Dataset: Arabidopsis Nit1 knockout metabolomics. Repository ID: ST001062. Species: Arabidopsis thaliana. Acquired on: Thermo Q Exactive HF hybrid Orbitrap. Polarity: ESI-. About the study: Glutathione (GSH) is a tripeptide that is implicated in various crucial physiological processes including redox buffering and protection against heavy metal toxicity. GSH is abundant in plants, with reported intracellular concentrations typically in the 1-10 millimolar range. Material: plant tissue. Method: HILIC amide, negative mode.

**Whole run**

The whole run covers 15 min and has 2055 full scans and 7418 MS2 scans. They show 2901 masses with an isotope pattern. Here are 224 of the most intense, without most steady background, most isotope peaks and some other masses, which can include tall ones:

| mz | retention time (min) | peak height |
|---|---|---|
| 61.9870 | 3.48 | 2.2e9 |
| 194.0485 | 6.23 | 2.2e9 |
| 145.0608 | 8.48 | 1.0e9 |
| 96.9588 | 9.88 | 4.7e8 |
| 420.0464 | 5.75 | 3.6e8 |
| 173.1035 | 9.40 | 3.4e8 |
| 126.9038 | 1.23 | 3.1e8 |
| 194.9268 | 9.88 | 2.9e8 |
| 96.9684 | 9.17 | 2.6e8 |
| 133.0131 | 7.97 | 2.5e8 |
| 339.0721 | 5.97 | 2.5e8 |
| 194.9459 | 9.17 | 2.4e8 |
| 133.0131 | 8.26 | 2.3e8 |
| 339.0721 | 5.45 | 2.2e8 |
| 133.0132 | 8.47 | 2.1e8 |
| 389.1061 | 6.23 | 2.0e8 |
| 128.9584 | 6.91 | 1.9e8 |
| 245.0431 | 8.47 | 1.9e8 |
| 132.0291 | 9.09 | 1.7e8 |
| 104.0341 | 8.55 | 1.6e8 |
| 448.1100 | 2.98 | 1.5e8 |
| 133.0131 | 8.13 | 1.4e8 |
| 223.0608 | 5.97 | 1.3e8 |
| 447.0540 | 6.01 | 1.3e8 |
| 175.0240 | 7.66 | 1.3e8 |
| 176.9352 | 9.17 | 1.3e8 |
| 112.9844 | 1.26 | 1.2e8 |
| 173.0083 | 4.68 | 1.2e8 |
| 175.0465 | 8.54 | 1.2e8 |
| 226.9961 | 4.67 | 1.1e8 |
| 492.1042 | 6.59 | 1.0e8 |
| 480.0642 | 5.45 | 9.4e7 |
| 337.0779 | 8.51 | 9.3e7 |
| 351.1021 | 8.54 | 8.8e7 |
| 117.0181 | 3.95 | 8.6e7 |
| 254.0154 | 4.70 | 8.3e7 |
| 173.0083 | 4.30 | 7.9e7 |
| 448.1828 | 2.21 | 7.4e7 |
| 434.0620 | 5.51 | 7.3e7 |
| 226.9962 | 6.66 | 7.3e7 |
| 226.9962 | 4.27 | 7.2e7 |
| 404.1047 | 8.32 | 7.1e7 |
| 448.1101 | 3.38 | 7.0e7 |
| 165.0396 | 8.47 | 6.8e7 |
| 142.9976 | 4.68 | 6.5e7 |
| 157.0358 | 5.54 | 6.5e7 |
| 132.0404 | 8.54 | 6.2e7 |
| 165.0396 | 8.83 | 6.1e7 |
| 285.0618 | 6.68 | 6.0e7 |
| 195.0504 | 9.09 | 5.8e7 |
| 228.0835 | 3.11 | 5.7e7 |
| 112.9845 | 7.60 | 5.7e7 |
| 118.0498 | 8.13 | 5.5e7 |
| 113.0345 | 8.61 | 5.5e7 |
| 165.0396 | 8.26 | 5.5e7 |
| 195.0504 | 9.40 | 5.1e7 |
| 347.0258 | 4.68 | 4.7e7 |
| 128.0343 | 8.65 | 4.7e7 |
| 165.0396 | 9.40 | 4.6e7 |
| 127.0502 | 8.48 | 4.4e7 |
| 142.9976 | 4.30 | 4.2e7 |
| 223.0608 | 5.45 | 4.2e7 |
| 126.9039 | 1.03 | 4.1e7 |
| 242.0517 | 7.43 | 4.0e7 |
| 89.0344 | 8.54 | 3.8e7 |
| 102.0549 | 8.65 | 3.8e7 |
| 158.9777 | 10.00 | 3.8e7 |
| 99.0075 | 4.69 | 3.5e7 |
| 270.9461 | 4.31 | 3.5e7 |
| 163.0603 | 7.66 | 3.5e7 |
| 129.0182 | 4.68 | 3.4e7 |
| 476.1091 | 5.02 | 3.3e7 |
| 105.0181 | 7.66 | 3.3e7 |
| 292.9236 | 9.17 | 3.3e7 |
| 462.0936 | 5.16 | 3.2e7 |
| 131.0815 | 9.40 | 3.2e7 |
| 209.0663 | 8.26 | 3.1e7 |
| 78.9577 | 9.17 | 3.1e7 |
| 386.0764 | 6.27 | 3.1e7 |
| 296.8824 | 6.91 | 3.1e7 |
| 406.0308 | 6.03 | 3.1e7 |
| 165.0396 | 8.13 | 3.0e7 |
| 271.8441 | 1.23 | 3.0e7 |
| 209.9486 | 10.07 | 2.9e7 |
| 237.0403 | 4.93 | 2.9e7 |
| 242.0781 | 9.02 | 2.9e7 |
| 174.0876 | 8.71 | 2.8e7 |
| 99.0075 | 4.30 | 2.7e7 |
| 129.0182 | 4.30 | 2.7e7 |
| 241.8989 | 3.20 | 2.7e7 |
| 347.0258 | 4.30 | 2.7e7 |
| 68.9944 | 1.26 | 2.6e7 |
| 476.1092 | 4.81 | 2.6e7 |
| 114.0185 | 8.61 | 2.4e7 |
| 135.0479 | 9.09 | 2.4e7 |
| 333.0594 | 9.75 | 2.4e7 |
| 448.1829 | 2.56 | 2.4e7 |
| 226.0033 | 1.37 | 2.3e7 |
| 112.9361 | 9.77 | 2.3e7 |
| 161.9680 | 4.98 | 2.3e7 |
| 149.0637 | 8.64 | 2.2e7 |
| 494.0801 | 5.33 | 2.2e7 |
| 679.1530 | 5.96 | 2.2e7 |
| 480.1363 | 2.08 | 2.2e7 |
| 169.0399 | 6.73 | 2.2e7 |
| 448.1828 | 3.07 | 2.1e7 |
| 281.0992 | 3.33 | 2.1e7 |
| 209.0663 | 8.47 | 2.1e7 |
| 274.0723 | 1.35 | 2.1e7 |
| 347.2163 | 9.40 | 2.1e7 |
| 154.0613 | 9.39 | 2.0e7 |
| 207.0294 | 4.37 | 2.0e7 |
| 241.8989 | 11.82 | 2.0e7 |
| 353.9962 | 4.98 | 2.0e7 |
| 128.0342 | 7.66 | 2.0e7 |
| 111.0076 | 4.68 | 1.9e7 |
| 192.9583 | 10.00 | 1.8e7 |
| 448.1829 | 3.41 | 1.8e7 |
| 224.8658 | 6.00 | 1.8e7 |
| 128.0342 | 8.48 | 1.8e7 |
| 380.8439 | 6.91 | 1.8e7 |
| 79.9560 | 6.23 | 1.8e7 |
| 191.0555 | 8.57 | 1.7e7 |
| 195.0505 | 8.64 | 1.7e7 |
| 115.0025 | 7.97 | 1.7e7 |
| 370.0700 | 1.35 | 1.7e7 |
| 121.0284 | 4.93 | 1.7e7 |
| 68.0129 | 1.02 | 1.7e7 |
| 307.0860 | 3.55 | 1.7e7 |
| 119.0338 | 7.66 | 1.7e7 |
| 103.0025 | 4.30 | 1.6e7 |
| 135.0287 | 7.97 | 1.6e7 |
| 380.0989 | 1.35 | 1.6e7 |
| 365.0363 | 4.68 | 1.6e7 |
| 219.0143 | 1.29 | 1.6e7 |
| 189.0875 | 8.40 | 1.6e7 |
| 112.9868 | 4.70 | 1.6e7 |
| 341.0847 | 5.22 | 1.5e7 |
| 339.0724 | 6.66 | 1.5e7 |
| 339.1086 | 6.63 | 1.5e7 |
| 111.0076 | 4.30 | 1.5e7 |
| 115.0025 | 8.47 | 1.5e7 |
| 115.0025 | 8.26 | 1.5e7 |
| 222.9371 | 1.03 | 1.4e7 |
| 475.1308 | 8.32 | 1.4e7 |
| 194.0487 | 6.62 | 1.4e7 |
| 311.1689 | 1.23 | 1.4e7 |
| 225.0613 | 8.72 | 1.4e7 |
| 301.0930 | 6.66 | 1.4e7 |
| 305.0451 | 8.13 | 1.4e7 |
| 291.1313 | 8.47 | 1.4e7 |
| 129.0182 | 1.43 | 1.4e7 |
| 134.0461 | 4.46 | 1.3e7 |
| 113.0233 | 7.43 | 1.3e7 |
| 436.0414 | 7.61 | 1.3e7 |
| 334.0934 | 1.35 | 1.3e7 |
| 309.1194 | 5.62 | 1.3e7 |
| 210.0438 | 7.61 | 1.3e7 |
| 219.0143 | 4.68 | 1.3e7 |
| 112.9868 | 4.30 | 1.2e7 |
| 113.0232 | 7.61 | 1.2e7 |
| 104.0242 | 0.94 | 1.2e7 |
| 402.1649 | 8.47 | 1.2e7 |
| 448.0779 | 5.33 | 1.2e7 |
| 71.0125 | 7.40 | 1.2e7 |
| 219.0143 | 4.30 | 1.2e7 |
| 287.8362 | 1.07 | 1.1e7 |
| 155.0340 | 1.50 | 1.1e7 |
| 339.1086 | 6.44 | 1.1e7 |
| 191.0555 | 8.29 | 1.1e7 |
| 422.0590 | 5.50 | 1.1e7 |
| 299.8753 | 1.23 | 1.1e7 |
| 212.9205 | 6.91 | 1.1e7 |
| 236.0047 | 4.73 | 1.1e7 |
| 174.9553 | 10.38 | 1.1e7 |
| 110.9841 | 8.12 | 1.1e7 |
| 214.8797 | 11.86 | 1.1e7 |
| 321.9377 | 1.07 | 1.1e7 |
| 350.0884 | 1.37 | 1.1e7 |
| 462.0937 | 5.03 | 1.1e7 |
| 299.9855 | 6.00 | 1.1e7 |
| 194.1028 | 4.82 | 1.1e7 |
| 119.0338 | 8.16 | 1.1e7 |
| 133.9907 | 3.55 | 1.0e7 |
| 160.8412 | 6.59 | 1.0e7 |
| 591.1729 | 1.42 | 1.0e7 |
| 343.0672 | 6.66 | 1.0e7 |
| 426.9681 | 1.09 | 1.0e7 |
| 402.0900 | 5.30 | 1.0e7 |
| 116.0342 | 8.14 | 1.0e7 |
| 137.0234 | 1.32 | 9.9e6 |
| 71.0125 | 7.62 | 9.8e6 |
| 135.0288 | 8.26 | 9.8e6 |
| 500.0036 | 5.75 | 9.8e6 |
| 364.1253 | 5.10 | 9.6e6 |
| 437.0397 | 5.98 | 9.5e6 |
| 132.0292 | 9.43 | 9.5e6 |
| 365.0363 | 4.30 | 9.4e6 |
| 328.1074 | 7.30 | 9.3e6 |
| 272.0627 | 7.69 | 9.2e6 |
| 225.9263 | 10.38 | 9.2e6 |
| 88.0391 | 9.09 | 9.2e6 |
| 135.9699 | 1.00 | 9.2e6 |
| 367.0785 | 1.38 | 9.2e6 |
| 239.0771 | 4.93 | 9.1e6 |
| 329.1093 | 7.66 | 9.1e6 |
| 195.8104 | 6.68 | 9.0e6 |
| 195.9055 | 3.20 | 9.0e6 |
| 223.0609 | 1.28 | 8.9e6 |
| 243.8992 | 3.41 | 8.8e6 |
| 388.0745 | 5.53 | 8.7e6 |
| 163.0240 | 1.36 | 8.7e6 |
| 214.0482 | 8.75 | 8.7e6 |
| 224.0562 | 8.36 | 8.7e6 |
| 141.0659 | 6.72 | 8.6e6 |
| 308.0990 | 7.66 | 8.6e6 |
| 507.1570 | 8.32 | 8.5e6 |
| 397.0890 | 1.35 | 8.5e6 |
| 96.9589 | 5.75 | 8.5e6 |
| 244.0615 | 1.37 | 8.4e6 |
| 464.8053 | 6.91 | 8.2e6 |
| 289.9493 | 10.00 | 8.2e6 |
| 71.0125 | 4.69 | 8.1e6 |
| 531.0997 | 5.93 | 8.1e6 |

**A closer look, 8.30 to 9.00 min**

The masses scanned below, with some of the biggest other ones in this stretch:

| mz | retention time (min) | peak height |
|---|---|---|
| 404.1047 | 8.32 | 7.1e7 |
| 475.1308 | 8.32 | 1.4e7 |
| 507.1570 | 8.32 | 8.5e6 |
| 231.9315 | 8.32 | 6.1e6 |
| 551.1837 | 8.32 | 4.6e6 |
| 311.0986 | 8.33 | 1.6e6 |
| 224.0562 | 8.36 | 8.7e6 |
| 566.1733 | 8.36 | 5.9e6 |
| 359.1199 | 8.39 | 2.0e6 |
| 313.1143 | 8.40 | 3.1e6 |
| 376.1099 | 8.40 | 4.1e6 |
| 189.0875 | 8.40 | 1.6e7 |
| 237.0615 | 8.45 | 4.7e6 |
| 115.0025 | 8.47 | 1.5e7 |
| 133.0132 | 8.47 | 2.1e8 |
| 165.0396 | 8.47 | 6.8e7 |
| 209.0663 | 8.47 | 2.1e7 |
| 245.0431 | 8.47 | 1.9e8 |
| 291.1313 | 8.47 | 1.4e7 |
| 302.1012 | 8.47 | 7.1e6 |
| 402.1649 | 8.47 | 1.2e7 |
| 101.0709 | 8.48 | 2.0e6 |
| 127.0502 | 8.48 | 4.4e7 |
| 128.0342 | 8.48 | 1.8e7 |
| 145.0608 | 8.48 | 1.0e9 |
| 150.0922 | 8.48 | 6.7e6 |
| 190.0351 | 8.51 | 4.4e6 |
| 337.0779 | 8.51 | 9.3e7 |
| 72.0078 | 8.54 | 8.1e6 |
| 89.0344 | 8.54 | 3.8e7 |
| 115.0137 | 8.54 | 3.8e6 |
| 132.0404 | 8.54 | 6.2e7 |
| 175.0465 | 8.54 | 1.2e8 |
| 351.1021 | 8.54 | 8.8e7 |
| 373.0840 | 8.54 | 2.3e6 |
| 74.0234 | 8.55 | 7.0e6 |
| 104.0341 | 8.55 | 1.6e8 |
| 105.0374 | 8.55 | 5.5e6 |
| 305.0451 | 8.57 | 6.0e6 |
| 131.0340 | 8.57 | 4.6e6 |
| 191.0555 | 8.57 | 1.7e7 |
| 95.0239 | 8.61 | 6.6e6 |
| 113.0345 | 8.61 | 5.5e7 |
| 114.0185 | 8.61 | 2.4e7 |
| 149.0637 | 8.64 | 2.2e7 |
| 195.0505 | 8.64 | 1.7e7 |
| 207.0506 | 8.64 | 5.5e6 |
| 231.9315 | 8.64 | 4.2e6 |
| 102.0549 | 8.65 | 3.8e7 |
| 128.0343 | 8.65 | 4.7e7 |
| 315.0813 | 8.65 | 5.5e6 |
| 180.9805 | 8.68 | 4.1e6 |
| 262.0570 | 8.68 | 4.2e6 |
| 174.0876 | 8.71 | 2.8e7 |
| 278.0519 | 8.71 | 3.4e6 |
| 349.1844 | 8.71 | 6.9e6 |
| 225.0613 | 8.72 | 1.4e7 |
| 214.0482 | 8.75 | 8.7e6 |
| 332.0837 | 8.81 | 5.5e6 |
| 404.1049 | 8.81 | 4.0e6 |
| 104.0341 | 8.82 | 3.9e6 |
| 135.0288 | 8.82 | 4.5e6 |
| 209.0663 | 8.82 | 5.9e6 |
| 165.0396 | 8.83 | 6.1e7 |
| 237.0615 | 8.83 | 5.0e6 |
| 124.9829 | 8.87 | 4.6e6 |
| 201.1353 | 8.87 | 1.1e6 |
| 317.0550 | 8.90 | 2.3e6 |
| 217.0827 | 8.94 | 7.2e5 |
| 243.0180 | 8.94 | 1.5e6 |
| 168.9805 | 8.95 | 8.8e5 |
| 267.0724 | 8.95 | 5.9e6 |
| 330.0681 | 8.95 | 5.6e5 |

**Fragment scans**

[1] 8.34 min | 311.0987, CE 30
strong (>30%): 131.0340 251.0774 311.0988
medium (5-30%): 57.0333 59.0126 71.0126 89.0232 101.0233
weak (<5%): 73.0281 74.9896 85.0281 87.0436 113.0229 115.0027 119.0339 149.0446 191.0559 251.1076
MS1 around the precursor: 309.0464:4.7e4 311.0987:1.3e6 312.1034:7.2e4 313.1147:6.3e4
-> The ion is C11H19O10-. Confidence 1.00.
Peak assignments:
- 57.0333 = C3H5O-
- 59.0126 = C2H3O2-
- 71.0126 = C3H3O2-
- 87.0436 = C4H7O2-
- 89.0232 = C3H5O3-
- 101.0233 = C4H5O3-
- 113.0229 = C5H5O3-
- 119.0339 = C4H7O4-
- 131.0340 = C5H7O4-
- 149.0446 = C5H9O5-
- 251.0774 = C9H15O8-
- 311.0988 = precursor

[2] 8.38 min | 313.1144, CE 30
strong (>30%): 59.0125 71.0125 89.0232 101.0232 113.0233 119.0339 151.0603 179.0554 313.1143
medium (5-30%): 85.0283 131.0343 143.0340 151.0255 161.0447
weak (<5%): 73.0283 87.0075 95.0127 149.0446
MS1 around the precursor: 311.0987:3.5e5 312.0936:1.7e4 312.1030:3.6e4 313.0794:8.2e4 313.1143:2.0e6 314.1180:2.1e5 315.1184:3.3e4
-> Ion C11H21O10-, likely [M-H]- of C11H22O10; structure open. Confidence 1.00.
Ranked candidates for C11H22O10 [M-H]-:
- OCC(O)C(O)C(O)COC1OC(CO)C(O)C(O)C1O (0.06)
- 4-O-(beta-Glucopyranosyl)-ribitol, OCC(O)C(O)C(CO)OC1OC(CO)C(O)C(O)C1O (0.04)
- none of these (0.90)
Peak assignments:
- 59.0125 = C2H3O2-
- 71.0125 = C3H3O2-
- 85.0283 = C4H5O2-
- 89.0232 = C3H5O3-
- 95.0127 = C5H3O2-
- 101.0232 = C4H5O3-
- 113.0233 = C5H5O3-
- 119.0339 = C4H7O4-
- 131.0343 = C5H7O4-
- 143.0340 = C6H7O4-
- 151.0603 = C5H11O5-
- 161.0447 = C6H9O5-
- 179.0554 = C6H11O6-
- 313.1143 = precursor

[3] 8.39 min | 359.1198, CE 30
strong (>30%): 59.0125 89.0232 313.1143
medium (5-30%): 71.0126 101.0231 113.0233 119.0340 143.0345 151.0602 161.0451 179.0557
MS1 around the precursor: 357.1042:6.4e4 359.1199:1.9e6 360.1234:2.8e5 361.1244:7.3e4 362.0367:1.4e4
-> Comes out with scan 2, and together they fit one molecule, C11H22O10, as [M-H]- there and [M+HCOO]- here. That would make the ion C12H23O12-.
Peak assignments:
- 59.0125 = C2H3O2-
- 71.0126 = C3H3O2-
- 89.0232 = C3H5O3-
- 101.0231 = C4H5O3-
- 113.0233 = C5H5O3-
- 119.0340 = C4H7O4-
- 143.0345 = C6H7O4-
- 151.0602 = C5H11O5-
- 161.0451 = C6H9O5-
- 179.0557 = C6H11O6-
- 313.1143 = C11H21O10-

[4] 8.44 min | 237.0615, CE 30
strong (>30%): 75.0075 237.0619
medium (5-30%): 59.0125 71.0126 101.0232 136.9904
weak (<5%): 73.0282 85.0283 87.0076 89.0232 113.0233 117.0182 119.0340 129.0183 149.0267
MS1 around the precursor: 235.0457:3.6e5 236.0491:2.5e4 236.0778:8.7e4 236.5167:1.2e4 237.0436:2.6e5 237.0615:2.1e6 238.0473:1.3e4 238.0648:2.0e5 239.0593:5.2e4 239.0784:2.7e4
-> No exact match. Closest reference: Glucoheptonic acid, O=C(O)C(O)C(O)C(O)C(O)C(O)CO ([M-H]- 225.0616), shifted by +12.0000 (+C). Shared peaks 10, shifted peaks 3. That gives C8H14O8 ([M-H]-). The link is tentative.
Peak assignments:
- 59.0125 = C2H3O2-
- 71.0126 = C3H3O2-
- 73.0282 = C3H5O2-
- 75.0075 = C2H3O3-
- 85.0283 = C4H5O2-
- 87.0076 = C3H3O3-
- 89.0232 = C3H5O3-
- 101.0232 = C4H5O3-
- 113.0233 = C5H5O3-
- 117.0182 = C4H5O4-
- 119.0340 = C4H7O4-
- 129.0183 = C5H5O4-
- 237.0619 = precursor

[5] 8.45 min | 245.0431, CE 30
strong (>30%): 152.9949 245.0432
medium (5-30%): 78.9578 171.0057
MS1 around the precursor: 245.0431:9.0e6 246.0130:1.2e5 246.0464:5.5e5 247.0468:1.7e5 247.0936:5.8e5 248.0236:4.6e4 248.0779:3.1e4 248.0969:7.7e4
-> The ion is C6H14O8P-. Confidence 1.00.
Peak assignments:
- 78.9578 = O3P-
- 152.9949 = C3H6O5P-
- 171.0057 = C3H8O6P-
- 245.0432 = precursor

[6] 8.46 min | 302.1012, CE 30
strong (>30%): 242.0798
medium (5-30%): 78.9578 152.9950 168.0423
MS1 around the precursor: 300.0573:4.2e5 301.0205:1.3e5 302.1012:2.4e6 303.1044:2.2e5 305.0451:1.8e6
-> The ion is C9H21NO8P-. Confidence 1.00. Likely class: Organic phosphoric acids and derivatives.
Ranked candidates:
- Glycero-3-phosphocholine, C[N+](C)(C)CCOP(=O)([O-])OCC(O)CO as [M+HCOO]- (0.28)
- CN(C)CCOP(=O)(O)OCC(O)CO as [M+CH3COO]- (0.09)
- beta-glycerylphosphocholine, C[N+](C)(C)CCOP(=O)([O-])OC(CO)CO as [M+HCOO]- (0.05)
- none of these (0.58)
Peak assignments:
- 78.9578 = O3P-
- 152.9950 = C3H6O5P-
- 168.0423 = C4H11NO4P-
- 242.0798 = C7H17NO6P-

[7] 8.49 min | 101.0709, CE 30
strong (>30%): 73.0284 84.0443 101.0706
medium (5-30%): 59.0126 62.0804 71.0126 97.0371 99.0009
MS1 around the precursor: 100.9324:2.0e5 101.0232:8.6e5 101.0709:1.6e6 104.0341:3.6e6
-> Mass differences fit NH3 to 84.0443.

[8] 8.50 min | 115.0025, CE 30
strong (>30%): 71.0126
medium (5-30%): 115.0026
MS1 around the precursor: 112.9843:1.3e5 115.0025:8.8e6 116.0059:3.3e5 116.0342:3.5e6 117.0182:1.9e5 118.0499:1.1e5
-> Ion C4H3O4-, likely [M-H]- of C4H4O4; structure open. A better scan would help confirm this. Confidence 0.77.
Ranked candidates for C4H4O4 [M-H]-:
- Fumaric acid, O=C(O)C=CC(=O)O (0.14)
- none of these (0.86)
Peak assignments:
- 71.0126 = C3H3O2-
- 115.0026 = precursor

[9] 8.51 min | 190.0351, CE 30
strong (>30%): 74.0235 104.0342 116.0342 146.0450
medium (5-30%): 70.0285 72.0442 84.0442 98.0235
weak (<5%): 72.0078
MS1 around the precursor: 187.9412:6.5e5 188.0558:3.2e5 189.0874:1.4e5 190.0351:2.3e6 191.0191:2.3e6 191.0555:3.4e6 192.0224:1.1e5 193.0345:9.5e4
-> Ion C6H8NO6-, likely [M-H]- of C6H9NO6; structure open. Confidence 0.99.
Ranked candidates for C6H9NO6 [M-H]-:
- O=C(O)CC(=O)NC(CO)C(=O)O (in silico) (0.20)
- none of these (0.80)
Peak assignments:
- 70.0285 = C3H4NO-
- 72.0442 = C3H6NO-
- 74.0235 = C2H4NO2-
- 84.0442 = C4H6NO-
- 98.0235 = C4H4NO2-
- 104.0342 = C3H6NO3-
- 116.0342 = C4H6NO3-
- 146.0450 = C5H8NO4-

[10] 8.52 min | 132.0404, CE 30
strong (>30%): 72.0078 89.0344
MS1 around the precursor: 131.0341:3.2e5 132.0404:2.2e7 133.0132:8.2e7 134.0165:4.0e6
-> Ion C3H6N3O3-, likely [M-H]- of C3H7N3O3; structure open. Confidence 0.76.
Peak assignments:
- 72.0078 = C2H2NO2-
- 89.0344 = C2H5N2O2-

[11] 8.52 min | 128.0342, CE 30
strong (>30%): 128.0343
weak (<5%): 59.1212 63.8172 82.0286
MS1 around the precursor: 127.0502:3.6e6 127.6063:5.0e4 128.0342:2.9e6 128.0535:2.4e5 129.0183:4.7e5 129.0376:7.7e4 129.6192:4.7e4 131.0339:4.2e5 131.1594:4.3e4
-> The ion is C5H6NO3-. A better scan would help confirm this.

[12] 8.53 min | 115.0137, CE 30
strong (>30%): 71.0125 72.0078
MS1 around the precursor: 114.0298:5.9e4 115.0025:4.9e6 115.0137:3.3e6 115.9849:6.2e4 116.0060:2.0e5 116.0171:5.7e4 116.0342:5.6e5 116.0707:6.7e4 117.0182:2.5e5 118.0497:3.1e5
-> Tentative formulas, best first: C3H3N2O3-, score 0.66. The first would be C3H4N2O3 as [M-H]-. Mass differences fit HNCO to 72.0078. Small ions: 72.0078 C2H2NO2-, 71.0125 C3H3O2-. The spectrum may be mixed.

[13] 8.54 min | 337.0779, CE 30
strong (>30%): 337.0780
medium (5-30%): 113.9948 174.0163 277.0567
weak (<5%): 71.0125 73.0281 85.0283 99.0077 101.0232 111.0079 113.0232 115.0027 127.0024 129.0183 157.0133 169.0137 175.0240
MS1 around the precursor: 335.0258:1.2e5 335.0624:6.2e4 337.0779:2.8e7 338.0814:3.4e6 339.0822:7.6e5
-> [M-H]- of C12H18O11. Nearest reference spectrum ascorbyl glucoside, OC1C(O)C(CO)OC(OC2=C(O)C(C(O)CO)OC2=O)C1O; the fit is partial, so an isomer is as likely.
Peak assignments:
- 71.0125 = C3H3O2-
- 73.0281 = C3H5O2-
- 85.0283 = C4H5O2-
- 99.0077 = C4H3O3-
- 101.0232 = C4H5O3-
- 111.0079 = C5H3O3-
- 113.0232 = C5H5O3-
- 115.0027 = C4H3O4-
- 127.0024 = C5H3O4-
- 129.0183 = C5H5O4-
- 157.0133 = C6H5O5-
- 277.0567 = C10H13O9-
- 337.0780 = precursor

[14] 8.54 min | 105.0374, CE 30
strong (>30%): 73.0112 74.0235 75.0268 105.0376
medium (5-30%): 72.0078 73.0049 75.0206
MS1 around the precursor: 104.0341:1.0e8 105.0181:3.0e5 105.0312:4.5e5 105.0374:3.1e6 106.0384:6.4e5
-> Ion formula probably C3H6NO3-. The selected precursor is its M+1 isotope peak.

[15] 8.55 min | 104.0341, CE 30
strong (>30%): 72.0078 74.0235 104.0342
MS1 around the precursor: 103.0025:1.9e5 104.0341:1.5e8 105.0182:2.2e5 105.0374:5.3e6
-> Ion C3H6NO3-, likely [M-H]- of C3H7NO3; structure open. A better scan would help confirm this. Confidence 0.84.
Ranked candidates for C3H7NO3 [M-H]-:
- SERINE, NC(CO)C(=O)O (0.13)
- 2,3-dihydroxypropanamide, NC(=O)C(O)CO (0.03)
- none of these (0.84)
Peak assignments:
- 72.0078 = C2H2NO2-
- 74.0235 = C2H4NO2-
- 104.0342 = precursor

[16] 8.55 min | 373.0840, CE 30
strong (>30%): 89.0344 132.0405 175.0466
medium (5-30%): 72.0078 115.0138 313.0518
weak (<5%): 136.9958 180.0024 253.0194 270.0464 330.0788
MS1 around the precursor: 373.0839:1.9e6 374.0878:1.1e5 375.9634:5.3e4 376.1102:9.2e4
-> The ion is C8H14N8NaO8-. Another ion of the same compound would help confirm this. Confidence 0.97.
Peak assignments:
- 72.0078 = C2H2NO2-
- 89.0344 = C2H5N2O2-

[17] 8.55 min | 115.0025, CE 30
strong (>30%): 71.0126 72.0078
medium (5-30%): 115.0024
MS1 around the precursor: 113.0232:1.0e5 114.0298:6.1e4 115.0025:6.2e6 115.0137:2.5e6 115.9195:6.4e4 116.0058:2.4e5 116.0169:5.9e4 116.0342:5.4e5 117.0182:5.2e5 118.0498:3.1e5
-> Ion C4H3O4-, likely [M-H]- of C4H4O4; structure open. A better scan would help confirm this. Confidence 0.77.
Ranked candidates for C4H4O4 [M-H]-:
- Fumaric acid, O=C(O)C=CC(=O)O (0.14)
- none of these (0.86)
Peak assignments:
- 71.0126 = C3H3O2-
- 115.0024 = precursor

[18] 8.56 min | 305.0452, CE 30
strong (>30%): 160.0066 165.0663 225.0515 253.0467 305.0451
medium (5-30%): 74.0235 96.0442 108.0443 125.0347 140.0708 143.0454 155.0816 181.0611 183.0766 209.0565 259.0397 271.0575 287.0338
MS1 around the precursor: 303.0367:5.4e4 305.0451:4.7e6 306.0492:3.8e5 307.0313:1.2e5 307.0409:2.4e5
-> Ion formula probably C10H13N2O7S-.

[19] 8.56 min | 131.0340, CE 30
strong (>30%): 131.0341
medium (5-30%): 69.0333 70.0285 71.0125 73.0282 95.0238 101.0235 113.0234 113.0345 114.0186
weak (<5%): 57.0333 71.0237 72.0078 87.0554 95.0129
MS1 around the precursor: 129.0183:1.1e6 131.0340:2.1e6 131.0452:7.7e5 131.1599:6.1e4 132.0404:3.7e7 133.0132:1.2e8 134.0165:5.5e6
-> Ion formula probably C5H7O4-.

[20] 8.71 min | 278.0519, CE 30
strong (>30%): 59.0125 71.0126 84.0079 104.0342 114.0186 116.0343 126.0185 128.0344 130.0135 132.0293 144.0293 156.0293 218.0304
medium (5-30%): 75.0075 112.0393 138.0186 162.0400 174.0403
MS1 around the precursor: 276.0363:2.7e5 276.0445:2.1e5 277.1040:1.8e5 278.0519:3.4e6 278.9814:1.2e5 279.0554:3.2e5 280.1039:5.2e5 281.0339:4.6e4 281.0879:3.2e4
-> The ion is C9H12NO9-. Confidence 0.98.
Peak assignments:
- 59.0125 = C2H3O2-
- 71.0126 = C3H3O2-
- 75.0075 = C2H3O3-
- 84.0079 = C3H2NO2-
- 104.0342 = C3H6NO3-
- 112.0393 = C5H6NO2-
- 114.0186 = C4H4NO3-
- 116.0343 = C4H6NO3-
- 126.0185 = C5H4NO3-
- 128.0344 = C5H6NO3-
- 130.0135 = C4H4NO4-
- 132.0293 = C4H6NO4-
- 138.0186 = C6H4NO3-
- 144.0293 = C5H6NO4-
- 156.0293 = C6H6NO4-
- 162.0400 = C5H8NO5-
- 174.0403 = C6H8NO5-
- 218.0304 = C7H8NO7-

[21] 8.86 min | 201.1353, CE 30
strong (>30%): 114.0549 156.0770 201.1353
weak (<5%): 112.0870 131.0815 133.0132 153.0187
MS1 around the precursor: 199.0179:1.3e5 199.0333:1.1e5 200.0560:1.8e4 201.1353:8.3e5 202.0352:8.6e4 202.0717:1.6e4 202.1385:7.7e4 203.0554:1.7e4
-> Ion C8H17N4O2-, likely [M-H]- of C8H18N4O2; structure open. Confidence 1.00.
Ranked candidates for C8H18N4O2 [M-H]-:
- N,N-dimethylarginine, [H]N=C(NCCCC(N)C(=O)O)N(C)C (0.14)
- none of these (0.86)
Peak assignments:
- 114.0549 = C5H8NO2-
- 156.0770 = C6H10N3O2-
- 201.1353 = precursor

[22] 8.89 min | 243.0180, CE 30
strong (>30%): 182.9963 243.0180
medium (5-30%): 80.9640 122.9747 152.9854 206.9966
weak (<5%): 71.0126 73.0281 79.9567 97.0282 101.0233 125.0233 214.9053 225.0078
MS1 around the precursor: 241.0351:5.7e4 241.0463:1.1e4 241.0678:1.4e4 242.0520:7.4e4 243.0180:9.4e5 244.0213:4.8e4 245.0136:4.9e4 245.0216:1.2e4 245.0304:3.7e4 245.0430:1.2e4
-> The ion is C6H11O8S-. Confidence 1.00. Likely class: Organooxygen compounds.
Peak assignments:
- 80.9640 = HO3S-
- 101.0233 = C4H5O3-
- 122.9747 = C2H3O4S-
- 125.0233 = C6H5O3-
- 152.9854 = C3H5O5S-
- 182.9963 = C4H7O6S-
- 206.9966 = C6H7O6S-
- 243.0180 = precursor

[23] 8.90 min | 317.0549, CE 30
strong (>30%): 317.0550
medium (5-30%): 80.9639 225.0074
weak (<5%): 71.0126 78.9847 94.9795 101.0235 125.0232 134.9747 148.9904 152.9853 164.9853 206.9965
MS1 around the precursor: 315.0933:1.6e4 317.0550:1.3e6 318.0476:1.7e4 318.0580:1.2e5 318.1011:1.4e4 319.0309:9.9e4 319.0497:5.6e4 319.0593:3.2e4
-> Ion C9H17O10S-, likely [M-H]- of C9H18O10S; structure open. Confidence 0.99.
Ranked candidates for C9H18O10S [M-H]-:
- O=S(=O)(O)CC1OC(OCC(O)CO)C(O)C(O)C1O (0.44)
- O=S(=O)(O)CC1OC(OC(CO)CO)C(O)C(O)C1O (0.19)
- none of these (0.37)
Peak assignments:
- 71.0126 = C3H3O2-
- 78.9847 = CH3O2S-
- 80.9639 = HO3S-
- 94.9795 = CH3O3S-
- 101.0235 = C4H5O3-
- 125.0232 = C6H5O3-
- 134.9747 = C3H3O4S-
- 148.9904 = C4H5O4S-
- 152.9853 = C3H5O5S-
- 164.9853 = C4H5O5S-
- 206.9965 = C6H7O6S-
- 225.0074 = C6H9O7S-
- 317.0550 = precursor

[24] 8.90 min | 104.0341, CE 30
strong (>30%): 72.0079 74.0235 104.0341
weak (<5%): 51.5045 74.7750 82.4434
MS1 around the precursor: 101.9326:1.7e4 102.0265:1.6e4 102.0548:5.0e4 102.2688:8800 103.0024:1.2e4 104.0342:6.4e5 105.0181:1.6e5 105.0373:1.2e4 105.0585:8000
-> Ion C3H6NO3-, likely [M-H]- of C3H7NO3; structure open. Confidence 0.91.
Ranked candidates for C3H7NO3 [M-H]-:
- SERINE, NC(CO)C(=O)O (0.34)
- 2,3-dihydroxypropanamide, NC(=O)C(O)CO (0.13)
- none of these (0.53)
Peak assignments:
- 72.0079 = C2H2NO2-
- 74.0235 = C2H4NO2-
- 104.0341 = precursor

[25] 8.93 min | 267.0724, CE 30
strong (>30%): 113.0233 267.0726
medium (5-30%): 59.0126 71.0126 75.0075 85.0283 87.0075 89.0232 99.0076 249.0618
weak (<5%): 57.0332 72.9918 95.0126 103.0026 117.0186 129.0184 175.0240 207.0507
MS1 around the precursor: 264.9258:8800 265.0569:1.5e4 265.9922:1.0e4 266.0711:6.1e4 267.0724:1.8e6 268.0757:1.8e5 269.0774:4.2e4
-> The ion is C9H15O9-. Confidence 1.00.
Peak assignments:
- 59.0126 = C2H3O2-
- 71.0126 = C3H3O2-
- 75.0075 = C2H3O3-
- 85.0283 = C4H5O2-
- 87.0075 = C3H3O3-
- 89.0232 = C3H5O3-
- 95.0126 = C5H3O2-
- 99.0076 = C4H3O3-
- 103.0026 = C3H3O4-
- 113.0233 = C5H5O3-
- 117.0186 = C4H5O4-
- 129.0184 = C5H5O4-
- 175.0240 = C6H7O6-
- 207.0507 = C7H11O7-
- 249.0618 = C9H13O8-
- 267.0726 = precursor

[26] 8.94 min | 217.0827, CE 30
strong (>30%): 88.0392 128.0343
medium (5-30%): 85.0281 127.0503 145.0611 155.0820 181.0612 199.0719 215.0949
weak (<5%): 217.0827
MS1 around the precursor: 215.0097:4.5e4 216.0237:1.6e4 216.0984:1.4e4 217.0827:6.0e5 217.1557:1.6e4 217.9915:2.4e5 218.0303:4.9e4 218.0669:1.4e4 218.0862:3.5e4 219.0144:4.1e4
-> The ion is C8H13N2O5-. Confidence 1.00. Likely class: Carboxylic acids and derivatives.
Peak assignments:
- 85.0281 = C4H5O2-
- 88.0392 = C3H6NO2-
- 127.0503 = C5H7N2O2-
- 128.0343 = C5H6NO3-
- 145.0611 = C5H9N2O3-
- 155.0820 = C7H11N2O2-
- 181.0612 = C8H9N2O3-
- 199.0719 = C8H11N2O4-
- 217.0827 = precursor

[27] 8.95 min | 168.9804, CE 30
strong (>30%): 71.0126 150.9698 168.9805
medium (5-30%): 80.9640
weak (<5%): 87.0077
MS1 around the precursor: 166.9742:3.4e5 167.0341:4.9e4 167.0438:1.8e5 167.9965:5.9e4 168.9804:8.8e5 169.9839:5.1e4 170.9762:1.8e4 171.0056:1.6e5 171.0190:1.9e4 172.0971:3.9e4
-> [M-H]- of C3H6O6S, probably 3-sulfolactic acid, O=C(O)C(O)CS(=O)(=O)O. Confidence 0.77.
Ranked candidates for C3H6O6S [M-H]-:
- 3-sulfolactic acid, O=C(O)C(O)CS(=O)(=O)O (0.77)
- none of these (0.23)
Peak assignments:
- 71.0126 = C3H3O2-
- 80.9640 = HO3S-
- 150.9698 = C3H3O5S-
- 168.9805 = precursor

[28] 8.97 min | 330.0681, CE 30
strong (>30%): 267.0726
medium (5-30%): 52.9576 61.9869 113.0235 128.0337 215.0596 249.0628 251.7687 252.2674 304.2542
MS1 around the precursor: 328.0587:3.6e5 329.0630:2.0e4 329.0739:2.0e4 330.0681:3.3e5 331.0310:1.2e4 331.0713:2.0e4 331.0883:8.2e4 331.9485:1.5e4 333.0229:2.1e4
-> Tentative formulas, best first: C13H11F3N3O4-, score 0.09.

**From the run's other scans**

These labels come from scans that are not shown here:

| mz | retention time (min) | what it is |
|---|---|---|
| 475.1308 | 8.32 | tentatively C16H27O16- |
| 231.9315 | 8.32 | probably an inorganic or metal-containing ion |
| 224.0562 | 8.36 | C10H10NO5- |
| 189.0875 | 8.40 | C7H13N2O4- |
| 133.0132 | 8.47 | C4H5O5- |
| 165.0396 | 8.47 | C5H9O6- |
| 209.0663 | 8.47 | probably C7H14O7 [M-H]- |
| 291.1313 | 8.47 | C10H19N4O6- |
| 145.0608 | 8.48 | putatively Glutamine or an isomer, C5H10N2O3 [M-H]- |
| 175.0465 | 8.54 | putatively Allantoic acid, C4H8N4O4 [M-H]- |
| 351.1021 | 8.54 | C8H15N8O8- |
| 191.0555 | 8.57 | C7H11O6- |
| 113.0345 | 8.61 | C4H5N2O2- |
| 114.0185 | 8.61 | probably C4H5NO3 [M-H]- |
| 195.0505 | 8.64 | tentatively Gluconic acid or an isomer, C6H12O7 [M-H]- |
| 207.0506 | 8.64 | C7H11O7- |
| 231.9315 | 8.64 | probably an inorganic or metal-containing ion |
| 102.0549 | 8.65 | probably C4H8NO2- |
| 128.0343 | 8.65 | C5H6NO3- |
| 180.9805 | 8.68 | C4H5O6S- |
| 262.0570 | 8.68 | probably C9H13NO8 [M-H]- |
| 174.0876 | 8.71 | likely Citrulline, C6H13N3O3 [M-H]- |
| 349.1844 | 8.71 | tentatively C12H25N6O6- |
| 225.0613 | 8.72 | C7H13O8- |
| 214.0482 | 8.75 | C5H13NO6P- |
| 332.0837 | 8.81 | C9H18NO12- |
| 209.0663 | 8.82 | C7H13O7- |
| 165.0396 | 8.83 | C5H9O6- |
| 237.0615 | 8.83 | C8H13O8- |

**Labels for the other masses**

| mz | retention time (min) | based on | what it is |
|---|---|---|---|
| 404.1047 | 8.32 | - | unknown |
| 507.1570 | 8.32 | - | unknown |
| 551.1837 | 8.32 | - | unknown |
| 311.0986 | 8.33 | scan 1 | C11H19O10- |
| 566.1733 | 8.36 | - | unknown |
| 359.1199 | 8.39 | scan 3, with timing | probably [M+HCOO]- of the molecule that gives 313.1143 (C11H22O10) |
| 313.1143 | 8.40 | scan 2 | probably C11H22O10 [M-H]- |
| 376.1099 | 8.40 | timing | probably [M+NO3]- of the molecule that gives 313.1143 (C11H22O10) |
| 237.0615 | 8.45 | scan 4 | probably C8H14O8 [M-H]- |
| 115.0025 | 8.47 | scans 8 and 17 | probably C4H4O4 [M-H]- |
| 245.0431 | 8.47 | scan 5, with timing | C6H14O8P-, though it may just be [M+Cl]- of the molecule that gives 209.0663 (C7H14O7) |
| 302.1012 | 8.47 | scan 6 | C9H21NO8P- |
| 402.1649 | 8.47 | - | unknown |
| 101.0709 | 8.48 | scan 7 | unknown |
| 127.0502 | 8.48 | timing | probably [M-H-H2O]- of the molecule that gives 145.0608 (putatively Glutamine or an isomer) |
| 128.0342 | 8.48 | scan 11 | probably C5H6NO3- |
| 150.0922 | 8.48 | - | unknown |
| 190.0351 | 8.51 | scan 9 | probably C6H9NO6 [M-H]- |
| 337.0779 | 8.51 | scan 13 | tentatively ascorbyl glucoside or an isomer, C12H18O11 [M-H]- |
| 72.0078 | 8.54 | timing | probably an in-source fragment of the molecule that gives 104.0341 (C3H7NO3) |
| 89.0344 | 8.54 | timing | probably an in-source fragment of the molecule that gives 132.0404 (C3H7N3O3) |
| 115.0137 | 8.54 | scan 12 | unknown |
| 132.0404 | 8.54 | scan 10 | probably C3H7N3O3 [M-H]- |
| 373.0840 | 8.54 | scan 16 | probably C8H14N8NaO8- |
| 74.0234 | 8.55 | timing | probably an in-source fragment of the molecule that gives 104.0341 (C3H7NO3) |
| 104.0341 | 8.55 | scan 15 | probably C3H7NO3 [M-H]- |
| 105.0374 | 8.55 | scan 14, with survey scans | probably an isotope peak of 104.0341 |
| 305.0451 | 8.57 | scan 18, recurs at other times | tentatively C10H13N2O7S- (perhaps background, or a peak's tail) |
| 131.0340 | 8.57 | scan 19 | tentatively C5H7O4- |
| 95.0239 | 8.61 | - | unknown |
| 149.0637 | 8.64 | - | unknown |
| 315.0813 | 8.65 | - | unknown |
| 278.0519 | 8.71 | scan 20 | C9H12NO9- |
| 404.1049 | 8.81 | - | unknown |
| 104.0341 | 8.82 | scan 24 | probably C3H7NO3 [M-H]- |
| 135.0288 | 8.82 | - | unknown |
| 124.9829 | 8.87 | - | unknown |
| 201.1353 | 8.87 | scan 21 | probably C8H18N4O2 [M-H]- |
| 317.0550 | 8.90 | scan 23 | probably C9H18O10S [M-H]- |
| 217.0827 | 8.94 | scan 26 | C8H13N2O5- |
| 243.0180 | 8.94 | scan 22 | C6H11O8S- |
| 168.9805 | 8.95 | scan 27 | likely 3-sulfolactic acid, C3H6O6S [M-H]- |
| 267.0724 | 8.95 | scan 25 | C9H15O9- |
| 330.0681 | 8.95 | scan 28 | unknown |

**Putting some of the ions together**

- At 8.40 min, 3 masses probably come from one molecule, C11H22O10: 313.1143 [M-H]-, 359.1199 [M+HCOO]- and 376.1099 [M+NO3]-.
- At 8.48 min, 2 masses probably come from one molecule, putatively Glutamine or an isomer (C5H10N2O3): 145.0608 [M-H]- and 127.0502 [M-H-H2O]-.
- At 8.54 min, 2 masses probably come from one molecule, C3H7N3O3: 132.0404 [M-H]- and 89.0344 fragment.
- At 8.55 min, 3 masses probably come from one molecule, C3H7NO3: 104.0341 [M-H]-, 72.0078 fragment and 74.0234 fragment.